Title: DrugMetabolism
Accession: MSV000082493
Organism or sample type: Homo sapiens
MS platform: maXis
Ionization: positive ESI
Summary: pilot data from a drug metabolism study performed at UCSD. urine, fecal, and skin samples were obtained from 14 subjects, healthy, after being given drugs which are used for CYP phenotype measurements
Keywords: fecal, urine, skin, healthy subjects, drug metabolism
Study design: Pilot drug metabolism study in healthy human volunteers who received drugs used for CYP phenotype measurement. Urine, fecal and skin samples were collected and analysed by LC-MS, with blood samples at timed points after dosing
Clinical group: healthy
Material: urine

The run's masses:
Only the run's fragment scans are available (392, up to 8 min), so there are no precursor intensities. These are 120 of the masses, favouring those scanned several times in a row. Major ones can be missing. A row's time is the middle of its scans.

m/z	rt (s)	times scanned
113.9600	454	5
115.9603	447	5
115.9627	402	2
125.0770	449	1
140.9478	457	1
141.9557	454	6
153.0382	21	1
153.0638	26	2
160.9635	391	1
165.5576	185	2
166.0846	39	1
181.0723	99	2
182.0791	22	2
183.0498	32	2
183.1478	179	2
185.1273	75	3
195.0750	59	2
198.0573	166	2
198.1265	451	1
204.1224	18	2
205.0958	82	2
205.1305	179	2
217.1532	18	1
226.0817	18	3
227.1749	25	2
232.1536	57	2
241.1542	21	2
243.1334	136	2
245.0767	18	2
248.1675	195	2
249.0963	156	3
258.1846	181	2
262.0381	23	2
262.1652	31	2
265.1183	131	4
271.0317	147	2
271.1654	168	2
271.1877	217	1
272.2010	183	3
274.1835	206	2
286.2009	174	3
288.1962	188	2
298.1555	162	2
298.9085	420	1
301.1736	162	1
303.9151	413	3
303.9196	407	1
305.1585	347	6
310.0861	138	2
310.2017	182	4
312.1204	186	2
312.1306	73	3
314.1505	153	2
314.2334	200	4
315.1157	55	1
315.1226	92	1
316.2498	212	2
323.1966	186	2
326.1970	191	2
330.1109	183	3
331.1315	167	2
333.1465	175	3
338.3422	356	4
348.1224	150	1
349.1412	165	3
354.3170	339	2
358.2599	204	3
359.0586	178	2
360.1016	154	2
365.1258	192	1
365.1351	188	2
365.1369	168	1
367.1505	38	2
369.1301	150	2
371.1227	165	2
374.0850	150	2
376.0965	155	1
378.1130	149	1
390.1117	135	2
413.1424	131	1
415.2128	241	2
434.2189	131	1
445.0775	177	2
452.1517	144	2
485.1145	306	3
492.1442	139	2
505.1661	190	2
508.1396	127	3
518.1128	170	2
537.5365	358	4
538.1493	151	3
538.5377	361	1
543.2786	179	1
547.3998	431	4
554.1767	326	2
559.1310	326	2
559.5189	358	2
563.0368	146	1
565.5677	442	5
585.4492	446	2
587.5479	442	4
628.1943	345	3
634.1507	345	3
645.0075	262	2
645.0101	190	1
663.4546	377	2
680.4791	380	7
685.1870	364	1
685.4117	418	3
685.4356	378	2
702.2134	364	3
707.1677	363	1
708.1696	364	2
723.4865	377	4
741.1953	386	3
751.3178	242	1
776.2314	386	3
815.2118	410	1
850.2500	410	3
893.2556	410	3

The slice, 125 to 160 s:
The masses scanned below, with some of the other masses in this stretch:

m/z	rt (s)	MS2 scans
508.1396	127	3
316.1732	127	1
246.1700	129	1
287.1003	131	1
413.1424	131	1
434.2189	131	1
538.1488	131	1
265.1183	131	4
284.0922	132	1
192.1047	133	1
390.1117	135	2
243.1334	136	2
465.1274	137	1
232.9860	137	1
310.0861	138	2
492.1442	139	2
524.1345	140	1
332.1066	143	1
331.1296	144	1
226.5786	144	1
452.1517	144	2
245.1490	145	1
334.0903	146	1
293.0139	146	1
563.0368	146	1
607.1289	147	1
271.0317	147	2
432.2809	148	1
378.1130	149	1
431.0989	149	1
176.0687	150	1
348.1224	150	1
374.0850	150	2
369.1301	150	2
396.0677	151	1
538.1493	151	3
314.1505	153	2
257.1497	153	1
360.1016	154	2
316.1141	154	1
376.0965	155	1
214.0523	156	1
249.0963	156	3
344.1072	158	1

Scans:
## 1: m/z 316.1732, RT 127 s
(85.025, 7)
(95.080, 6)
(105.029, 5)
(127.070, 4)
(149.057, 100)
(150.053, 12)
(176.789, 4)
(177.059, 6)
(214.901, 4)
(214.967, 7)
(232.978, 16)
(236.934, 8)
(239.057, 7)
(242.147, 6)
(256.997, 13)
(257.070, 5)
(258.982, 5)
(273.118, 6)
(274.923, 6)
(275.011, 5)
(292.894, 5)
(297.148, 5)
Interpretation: Tentatively 2-[2-[2-(2-hydroxyethoxy)ethoxy]ethoxy]ethyl benzoate, O=C(OCCOCCOCCOCCO)c1ccccc1 (C15H22O6, [M+NH4]+). This scan alone may not settle the call. Confidence 0.66.
Peak assignments:
  150.053 C8H8NO2+
  149.057 C9H9O2+
Structure candidates for C15H22O6 [M+NH4]+, most likely first:
  2-[2-[2-(2-hydroxyethoxy)ethoxy]ethoxy]ethyl benzoate, O=C(OCCOCCOCCOCCO)c1ccccc1 (0.66)
  other (0.34)

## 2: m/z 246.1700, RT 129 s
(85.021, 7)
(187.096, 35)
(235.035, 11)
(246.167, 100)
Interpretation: Tentative composition C12H24NO4+. This scan alone may not settle the call. Confidence 0.90.
Peak assignments:
  246.167 C12H24NO4+ precursor
  187.096 C9H15O4+ loss of C3H9N

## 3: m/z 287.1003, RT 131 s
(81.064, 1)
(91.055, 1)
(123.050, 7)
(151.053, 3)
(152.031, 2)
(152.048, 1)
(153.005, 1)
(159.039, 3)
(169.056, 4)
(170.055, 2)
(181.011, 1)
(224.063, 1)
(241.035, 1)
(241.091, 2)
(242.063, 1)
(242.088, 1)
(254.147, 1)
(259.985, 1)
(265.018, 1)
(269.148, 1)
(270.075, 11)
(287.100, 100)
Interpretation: [M+Na]+ of C13H16N2O4; probably Phenylacetylglutamine, NC(=O)CCC(NC(=O)Cc1ccccc1)C(=O)O or a near isomer. Confidence 0.82. Class: Carboxylic acids and derivatives.
Peak assignments:
  287.100 C13H16N2NaO4+ precursor
  270.075 C13H13NNaO4+ loss of NH3
  169.056 C5H10N2NaO3+ loss of C8H6O
  159.039 C5H7N2O4+ loss of C8H9Na
  152.031 C5H7NNaO3+ loss of C8H9NO
  91.055 C7H7+ loss of C6H9N2NaO4
Structure candidates for C13H16N2O4 [M+Na]+, most likely first:
  Phenylacetylglutamine, NC(=O)CCC(NC(=O)Cc1ccccc1)C(=O)O (0.45)
  other (0.55)

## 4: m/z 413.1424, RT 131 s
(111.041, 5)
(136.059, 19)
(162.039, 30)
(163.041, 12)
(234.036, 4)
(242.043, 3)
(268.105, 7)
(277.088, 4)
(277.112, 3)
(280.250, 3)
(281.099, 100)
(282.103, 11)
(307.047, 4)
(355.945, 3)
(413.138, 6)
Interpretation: Tentatively N6-Threonylcarbamoyladenosine, CC(O)C(NC(=O)Nc1ncnc2c1ncn2C1OC(CO)C(O)C1O)C(=O)O (C15H20N6O8, [M+H]+). Confidence 0.55. Class: Purine nucleosides.
Peak assignments:
  413.138 C15H21N6O8+ precursor
  281.099 C10H13N6O4+ loss of C5H8O4
  268.105 C10H14N5O4+ loss of C5H7NO4
  136.059 C4H10NO4+
Structure candidates for C15H20N6O8 [M+H]+, most likely first:
  N6-Threonylcarbamoyladenosine, CC(O)C(NC(=O)Nc1ncnc2c1ncn2C1OC(CO)C(O)C1O)C(=O)O (0.55)
  CC(O)C(NC(=O)Nc1ncnc2c1ncn2C1(CO)OCC(O)C1O)C(=O)O (0.05)
  other (0.40)

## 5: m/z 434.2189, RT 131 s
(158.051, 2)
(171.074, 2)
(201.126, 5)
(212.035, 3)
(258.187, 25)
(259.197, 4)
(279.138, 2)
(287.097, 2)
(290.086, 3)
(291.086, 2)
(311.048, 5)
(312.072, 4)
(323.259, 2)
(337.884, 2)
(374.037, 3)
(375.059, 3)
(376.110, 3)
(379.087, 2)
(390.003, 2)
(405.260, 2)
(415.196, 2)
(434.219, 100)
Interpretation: Tentative composition C23H32NO7+.

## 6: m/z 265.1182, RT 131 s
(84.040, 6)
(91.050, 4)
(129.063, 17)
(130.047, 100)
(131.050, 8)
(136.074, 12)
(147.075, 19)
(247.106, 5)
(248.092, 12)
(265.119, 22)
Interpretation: Elutes with scan 3, and the two masses fit one molecule, C13H16N2O4, as [M+Na]+ there and [M+H]+ here. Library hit: Phenylacetylglutamine; C13H16N2O4; [M+H]+; N=C(O)CCC(N=C(O)Cc1ccccc1)C(=O)O.
Peak assignments:
  265.119 C13H17N2O4+ precursor
  248.092 C13H14NO4+ loss of NH3
  247.106 C13H15N2O3+ loss of H2O
  147.075 C5H11N2O3+ loss of C8H6O
  136.074 C8H10NO+ (piece *N=C(O)Cc1ccccc1)
  91.050 C2H7N2O2+ loss of C11H10O2

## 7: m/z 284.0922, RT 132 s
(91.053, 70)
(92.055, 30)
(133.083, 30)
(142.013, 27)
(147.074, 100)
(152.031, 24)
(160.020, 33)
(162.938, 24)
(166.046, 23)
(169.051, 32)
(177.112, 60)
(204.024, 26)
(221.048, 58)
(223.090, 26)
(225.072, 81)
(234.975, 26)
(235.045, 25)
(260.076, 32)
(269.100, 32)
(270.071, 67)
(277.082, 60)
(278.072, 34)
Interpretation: Tentative composition C16H14NO4+. Another ion of the same compound would help confirm this. Much of the strong signal is not assigned to this ion.

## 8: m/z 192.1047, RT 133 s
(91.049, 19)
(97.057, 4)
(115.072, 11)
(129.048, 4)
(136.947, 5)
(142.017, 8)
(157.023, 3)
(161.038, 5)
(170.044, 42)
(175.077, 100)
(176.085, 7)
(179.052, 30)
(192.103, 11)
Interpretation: Tentative composition C8H18NO2S+.

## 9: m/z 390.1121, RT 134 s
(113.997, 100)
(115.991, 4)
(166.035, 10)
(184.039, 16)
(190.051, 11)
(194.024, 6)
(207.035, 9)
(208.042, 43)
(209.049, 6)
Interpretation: The ion is C18H20N3O5S+.

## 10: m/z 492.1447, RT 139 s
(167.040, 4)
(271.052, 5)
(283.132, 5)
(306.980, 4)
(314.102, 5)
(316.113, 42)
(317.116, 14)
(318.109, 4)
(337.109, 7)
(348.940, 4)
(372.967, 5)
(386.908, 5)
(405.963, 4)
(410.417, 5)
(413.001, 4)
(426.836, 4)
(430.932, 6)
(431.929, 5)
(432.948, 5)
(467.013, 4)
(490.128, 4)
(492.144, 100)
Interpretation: Tentative formulas, best first: C30H22NO6+ 0.10. Precursor loses C6H8O6 to 316.113.

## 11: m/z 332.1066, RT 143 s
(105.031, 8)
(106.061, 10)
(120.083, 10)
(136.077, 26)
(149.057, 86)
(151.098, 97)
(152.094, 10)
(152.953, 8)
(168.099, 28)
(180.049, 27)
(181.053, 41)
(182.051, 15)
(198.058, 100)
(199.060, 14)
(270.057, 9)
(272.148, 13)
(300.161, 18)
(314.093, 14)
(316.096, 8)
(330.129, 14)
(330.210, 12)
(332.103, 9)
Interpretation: Tentative composition C16H18N3O3S+. Confidence 0.59. Class: Benzimidazoles.
Peak assignments:
  332.103 C16H18N3O3S+ precursor
  314.093 C16H16N3O2S+ loss of H2O
  270.057 C15H12NO2S+ loss of CH6N2O
  198.058 C9H12NO2S+ loss of C7H6N2O
  136.077 C8H10NO+ loss of C8H8N2O2S
  105.031 C2H5N2O3+
Structure candidates for C16H17N3O3S [M+H]+, most likely first:
  COc1c(C)cnc(CS(=O)c2nc3ccc(O)cc3[nH]2)c1C (0.40)
  COc1c(C)cnc(CS(=O)c2nc3c([nH]2)C=CCC3=O)c1C (0.03)
  other (0.57)

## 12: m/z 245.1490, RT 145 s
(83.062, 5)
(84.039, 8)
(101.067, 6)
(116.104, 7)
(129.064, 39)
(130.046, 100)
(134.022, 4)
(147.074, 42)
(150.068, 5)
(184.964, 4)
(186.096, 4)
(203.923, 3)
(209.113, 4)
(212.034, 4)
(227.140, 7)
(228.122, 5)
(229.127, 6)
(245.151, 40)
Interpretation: The ion is C11H21N2O4+.

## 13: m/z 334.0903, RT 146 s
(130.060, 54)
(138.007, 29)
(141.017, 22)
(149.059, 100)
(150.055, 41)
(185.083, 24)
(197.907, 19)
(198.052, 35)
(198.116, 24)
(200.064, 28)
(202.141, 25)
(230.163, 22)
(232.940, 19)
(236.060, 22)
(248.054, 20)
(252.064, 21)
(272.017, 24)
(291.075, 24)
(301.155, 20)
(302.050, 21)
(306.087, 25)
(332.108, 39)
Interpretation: Tentative composition C16H16NO7+. This scan alone may not settle the call. Much of the strong signal is not assigned to this ion.

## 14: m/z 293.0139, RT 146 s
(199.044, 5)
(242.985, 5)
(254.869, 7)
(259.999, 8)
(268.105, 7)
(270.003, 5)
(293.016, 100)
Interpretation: The ion is C9H10N4NaO2S2+. Another ion of the same compound would help confirm this.

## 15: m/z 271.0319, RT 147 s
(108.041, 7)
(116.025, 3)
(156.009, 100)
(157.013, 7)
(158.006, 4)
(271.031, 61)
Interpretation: [M+H]+ of sulfamethizole (C9H10N4O2S2); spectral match. Cc1nnc(NS(=O)(=O)c2ccc(N)cc2)s1

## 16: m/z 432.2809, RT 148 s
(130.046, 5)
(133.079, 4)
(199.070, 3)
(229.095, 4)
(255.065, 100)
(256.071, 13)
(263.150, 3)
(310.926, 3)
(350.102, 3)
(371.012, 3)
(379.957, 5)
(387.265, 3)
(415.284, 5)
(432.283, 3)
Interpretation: Tentative composition C18H42NO10+. Another ion of the same compound would help confirm this. Much of the strong signal is not assigned to this ion.

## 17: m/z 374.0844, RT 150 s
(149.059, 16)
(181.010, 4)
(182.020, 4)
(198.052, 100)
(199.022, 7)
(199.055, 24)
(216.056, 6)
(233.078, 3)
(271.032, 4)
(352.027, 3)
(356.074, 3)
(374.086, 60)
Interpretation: Likely formula C16H17NO8 ([M+Na]+, ion C16H17NNaO8+). This scan alone may not settle the call. Confidence 0.80.
Peak assignments:
  374.086 C16H17NNaO8+ precursor
  198.052 C10H9NNaO2+ loss of C6H8O6
  149.059 C9H9O2+

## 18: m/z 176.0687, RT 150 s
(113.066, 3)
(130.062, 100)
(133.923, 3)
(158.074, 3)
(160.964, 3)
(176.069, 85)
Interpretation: The ion is C10H10NO2+. This scan alone may not settle the call.

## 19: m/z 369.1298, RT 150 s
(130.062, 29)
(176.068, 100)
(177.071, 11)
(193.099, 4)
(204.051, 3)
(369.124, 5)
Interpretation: Comes out with scan 17, and the two masses fit one molecule, C16H17NO8, as [M+Na]+ there and [M+NH4]+ here. The ion is then C16H21N2O8+.
Peak assignments:
  369.124 C16H21N2O8+ precursor
  193.099 C15H13+
  176.068 C10H10NO2+ loss of C6H11NO6
Structure candidates for C16H17NO8 [M+NH4]+, most likely first:
  Indolylacetylglucuronide, O=C(Cc1c[nH]c2ccccc12)OC1OC(C(=O)O)C(O)C(O)C1O (0.23)
  O=C(O)Cc1cn(C2OC(C(=O)O)C(O)C(O)C2O)c2ccccc12 (in silico) (0.06)
  other (0.71)

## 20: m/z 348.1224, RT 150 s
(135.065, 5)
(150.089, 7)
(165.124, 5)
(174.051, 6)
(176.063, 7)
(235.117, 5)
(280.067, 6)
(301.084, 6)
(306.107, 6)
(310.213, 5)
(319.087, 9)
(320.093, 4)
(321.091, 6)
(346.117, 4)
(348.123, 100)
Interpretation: Tentative composition C21H18NO4+. This scan alone may not settle the call.

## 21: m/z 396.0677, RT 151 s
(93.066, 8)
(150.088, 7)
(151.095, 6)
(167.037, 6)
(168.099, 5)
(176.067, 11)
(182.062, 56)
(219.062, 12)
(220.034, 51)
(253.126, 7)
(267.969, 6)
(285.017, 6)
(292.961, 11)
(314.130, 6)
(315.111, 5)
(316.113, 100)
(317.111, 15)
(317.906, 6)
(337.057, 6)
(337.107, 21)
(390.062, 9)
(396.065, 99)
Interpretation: Elutes with scan 17, and the two masses fit one molecule, C16H17NO8, as [M+Na]+ there and [M+2Na-H]+ here. Without that clue: Likely formula C16H17N3O5S2 ([M+H]+, ion C16H18N3O5S2+). This scan alone may not settle the call. Confidence 0.77.
Peak assignments:
  396.065 C16H18N3O5S2+ precursor
  317.111 C16H17N2O5+ loss of HNS2
  316.113 C16H18N3O2S+ loss of SO3
  285.017 C14H9N2OS2+
  220.034 C9H6N3O4+ loss of C7H12OS2
  182.062 C9H12NOS+
  167.037 C5H11O4S+
  93.066 C2H9N2O2+
Structure candidates for C16H17N3O5S2 [M+H]+, most likely first:
  COc1c(C)cnc(CSc2nc3ccc(OS(=O)(=O)O)cc3[nH]2)c1C (in silico) (0.13)
  other (0.87)

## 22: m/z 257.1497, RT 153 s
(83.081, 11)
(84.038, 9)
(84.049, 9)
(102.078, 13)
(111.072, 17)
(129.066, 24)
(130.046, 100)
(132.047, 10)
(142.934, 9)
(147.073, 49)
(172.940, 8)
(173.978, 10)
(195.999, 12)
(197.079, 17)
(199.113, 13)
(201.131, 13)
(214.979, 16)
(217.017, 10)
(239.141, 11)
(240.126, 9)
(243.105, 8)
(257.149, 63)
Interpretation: Likely formula C12H20N2O4 ([M+H]+, ion C12H21N2O4+). Much of the strong signal is not assigned to this ion.

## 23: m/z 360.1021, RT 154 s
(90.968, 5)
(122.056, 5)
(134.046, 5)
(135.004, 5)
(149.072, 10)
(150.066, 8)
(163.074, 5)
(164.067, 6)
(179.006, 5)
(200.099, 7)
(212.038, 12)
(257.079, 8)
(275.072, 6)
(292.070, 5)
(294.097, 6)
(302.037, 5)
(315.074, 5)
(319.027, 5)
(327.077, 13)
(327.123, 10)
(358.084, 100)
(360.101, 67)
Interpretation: The ion is C17H18N3O4S+. This scan alone may not settle the call.

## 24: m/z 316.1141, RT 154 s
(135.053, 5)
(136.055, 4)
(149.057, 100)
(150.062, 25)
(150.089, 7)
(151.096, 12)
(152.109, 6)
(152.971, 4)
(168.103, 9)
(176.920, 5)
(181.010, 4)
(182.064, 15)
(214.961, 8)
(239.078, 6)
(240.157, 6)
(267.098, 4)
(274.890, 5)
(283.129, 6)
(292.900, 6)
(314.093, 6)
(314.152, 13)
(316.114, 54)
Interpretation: Likely formula C16H17N3O2S ([M+H]+, ion C16H18N3O2S+). This scan alone may not settle the call. Confidence 0.88.
Peak assignments:
  316.114 C16H18N3O2S+ precursor
  239.078 C14H11N2O2+ loss of C2H7NS
  182.064 C9H12NOS+ loss of C7H6N2O
  168.103 C9H14NO2+ loss of C7H4N2S
  135.053 C7H7N2O+ loss of C9H11NOS

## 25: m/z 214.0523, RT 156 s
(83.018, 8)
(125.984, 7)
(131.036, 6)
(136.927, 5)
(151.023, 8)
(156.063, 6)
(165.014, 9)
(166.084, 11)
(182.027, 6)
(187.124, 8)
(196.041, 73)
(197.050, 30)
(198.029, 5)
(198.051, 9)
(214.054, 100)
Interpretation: Likely formula C9H11NO3S ([M+H]+, ion C9H12NO3S+). Confidence 0.89.
Peak assignments:
  214.054 C9H12NO3S+ precursor
  196.041 C9H10NO2S+ loss of H2O
  182.027 C8H8NO2S+ loss of CH4O
  166.084 C9H12NO2+ loss of OS
  156.063 C7H10NO3+ loss of C2H2S
Structure candidates for C9H11NO3S [M+H]+, most likely first:
  COc1cc2c(cc1OC)S(=O)CN2 (in silico) (0.19)
  other (0.81)

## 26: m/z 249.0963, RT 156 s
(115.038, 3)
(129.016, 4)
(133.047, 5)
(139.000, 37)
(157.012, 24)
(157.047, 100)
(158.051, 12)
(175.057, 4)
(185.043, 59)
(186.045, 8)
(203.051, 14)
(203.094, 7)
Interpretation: The ion is C10H17O7+. This scan alone may not settle the call. Much of the strong signal is not assigned to this ion.

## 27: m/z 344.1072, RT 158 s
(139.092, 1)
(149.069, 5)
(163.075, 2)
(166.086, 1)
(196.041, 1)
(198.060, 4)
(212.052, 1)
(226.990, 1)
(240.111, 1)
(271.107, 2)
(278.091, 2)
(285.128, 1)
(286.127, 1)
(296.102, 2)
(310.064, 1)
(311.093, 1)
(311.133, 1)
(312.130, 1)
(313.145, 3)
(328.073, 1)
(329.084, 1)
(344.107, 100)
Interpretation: Tentatively 5-hydroxyomeprazole, COc1ccc2nc([S+]([O-])Cc3ncc(CO)c(OC)c3C)[nH]c2c1 (C17H19N3O4S, [M+H-H2O]+). This scan alone may not settle the call. Confidence 0.51.
Peak assignments:
  344.107 C17H18N3O3S+ precursor
  328.073 C16H14N3O3S+ loss of CH4
  312.130 C17H18N3O3+ loss of S
  310.064 C16H12N3O2S+
  296.102 C16H14N3O3+ loss of CH4S
  278.091 C16H12N3O2+
  271.107 C15H15N2O3+ loss of C2H3NS
  240.111 C14H14N3O+ loss of C3H4O2S
  212.052 C13H10NS+ loss of C4H8N2O3
  196.041 C9H10NO2S+ loss of C8H8N2O
  166.086 C9H12NO2+ loss of C8H6N2OS
  163.075 C10H11O2+ loss of C7H7N3OS
  149.069 C8H9N2O+ loss of C9H9NO2S
Structure candidates for C17H19N3O4S [M+H-H2O]+, most likely first:
  5-hydroxyomeprazole, COc1ccc2nc([S+]([O-])Cc3ncc(CO)c(OC)c3C)[nH]c2c1 (0.51)
  other (0.49)

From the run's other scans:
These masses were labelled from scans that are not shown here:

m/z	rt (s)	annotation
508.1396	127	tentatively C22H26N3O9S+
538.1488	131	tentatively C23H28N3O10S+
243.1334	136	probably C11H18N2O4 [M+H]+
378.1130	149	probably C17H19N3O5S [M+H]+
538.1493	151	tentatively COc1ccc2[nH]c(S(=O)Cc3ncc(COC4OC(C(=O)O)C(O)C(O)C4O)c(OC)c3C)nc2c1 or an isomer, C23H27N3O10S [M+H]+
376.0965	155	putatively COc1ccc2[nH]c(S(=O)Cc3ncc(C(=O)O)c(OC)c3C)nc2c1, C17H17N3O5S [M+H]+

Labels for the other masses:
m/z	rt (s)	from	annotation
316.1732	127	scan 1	tentatively 2-[2-[2-(2-hydroxyethoxy)ethoxy]ethoxy]ethyl benzoate, C15H22O6 [M+NH4]+, usually a lab contaminant
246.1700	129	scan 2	tentatively C12H24NO4+
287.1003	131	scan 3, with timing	probably [M+Na]+ of the molecule that gives 265.1183 (putatively Phenylacetylglutamine)
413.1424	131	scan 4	tentatively N6-Threonylcarbamoyladenosine, C15H20N6O8 [M+H]+
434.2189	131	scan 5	tentatively C23H32NO7+
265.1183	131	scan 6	putatively Phenylacetylglutamine, C13H16N2O4 [M+H]+
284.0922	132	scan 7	tentatively C16H14NO4+ (the spectrum may be mixed)
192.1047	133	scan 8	tentatively C8H18NO2S+
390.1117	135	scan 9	probably C18H20N3O5S+
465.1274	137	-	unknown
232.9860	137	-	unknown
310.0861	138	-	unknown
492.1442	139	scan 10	unknown
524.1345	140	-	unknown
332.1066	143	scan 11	tentatively C16H18N3O3S+
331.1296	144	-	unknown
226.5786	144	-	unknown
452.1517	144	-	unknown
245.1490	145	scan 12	probably C11H21N2O4+
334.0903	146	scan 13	tentatively C16H16NO7+ (the spectrum may be mixed)
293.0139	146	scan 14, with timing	probably [M+Na]+ of the molecule that gives 271.0317 (putatively sulfamethizole), often an added standard
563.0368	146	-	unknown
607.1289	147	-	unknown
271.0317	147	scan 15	putatively sulfamethizole, C9H10N4O2S2 [M+H]+, often an added standard
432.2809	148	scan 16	tentatively C18H42NO10+ (the spectrum may be mixed)
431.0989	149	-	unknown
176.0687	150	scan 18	probably C10H10NO2+
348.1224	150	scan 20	tentatively C21H18NO4+
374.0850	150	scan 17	probably C16H17NO8 [M+Na]+
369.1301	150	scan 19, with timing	probably [M+NH4]+ of the molecule that gives 374.0850 (C16H17NO8)
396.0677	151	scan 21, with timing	probably C16H17N3O5S2 [M+H]+, though it may just be [M+2Na-H]+ of the molecule that gives 374.0850 (C16H17NO8)
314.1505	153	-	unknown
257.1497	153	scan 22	probably C12H20N2O4 [M+H]+ (the spectrum may be mixed)
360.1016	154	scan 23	probably C17H18N3O4S+
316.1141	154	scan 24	probably C16H17N3O2S [M+H]+
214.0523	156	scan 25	probably C9H11NO3S [M+H]+
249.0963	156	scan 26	probably C10H17O7+ (the spectrum may be mixed)
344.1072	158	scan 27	tentatively 5-hydroxyomeprazole, C17H19N3O4S [M+H-H2O]+

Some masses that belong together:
- At 131 s, 2 masses probably come from one molecule, putatively Phenylacetylglutamine (C13H16N2O4): 265.1183 [M+H]+ and 287.1003 [M+Na]+.
- At 147 s, 2 masses probably come from one molecule, putatively sulfamethizole (C9H10N4O2S2), often an added standard: 271.0317 [M+H]+ and 293.0139 [M+Na]+.
- At 150 s, 2 masses probably come from one molecule, C16H17NO8: 374.0850 [M+Na]+ and 369.1301 [M+NH4]+.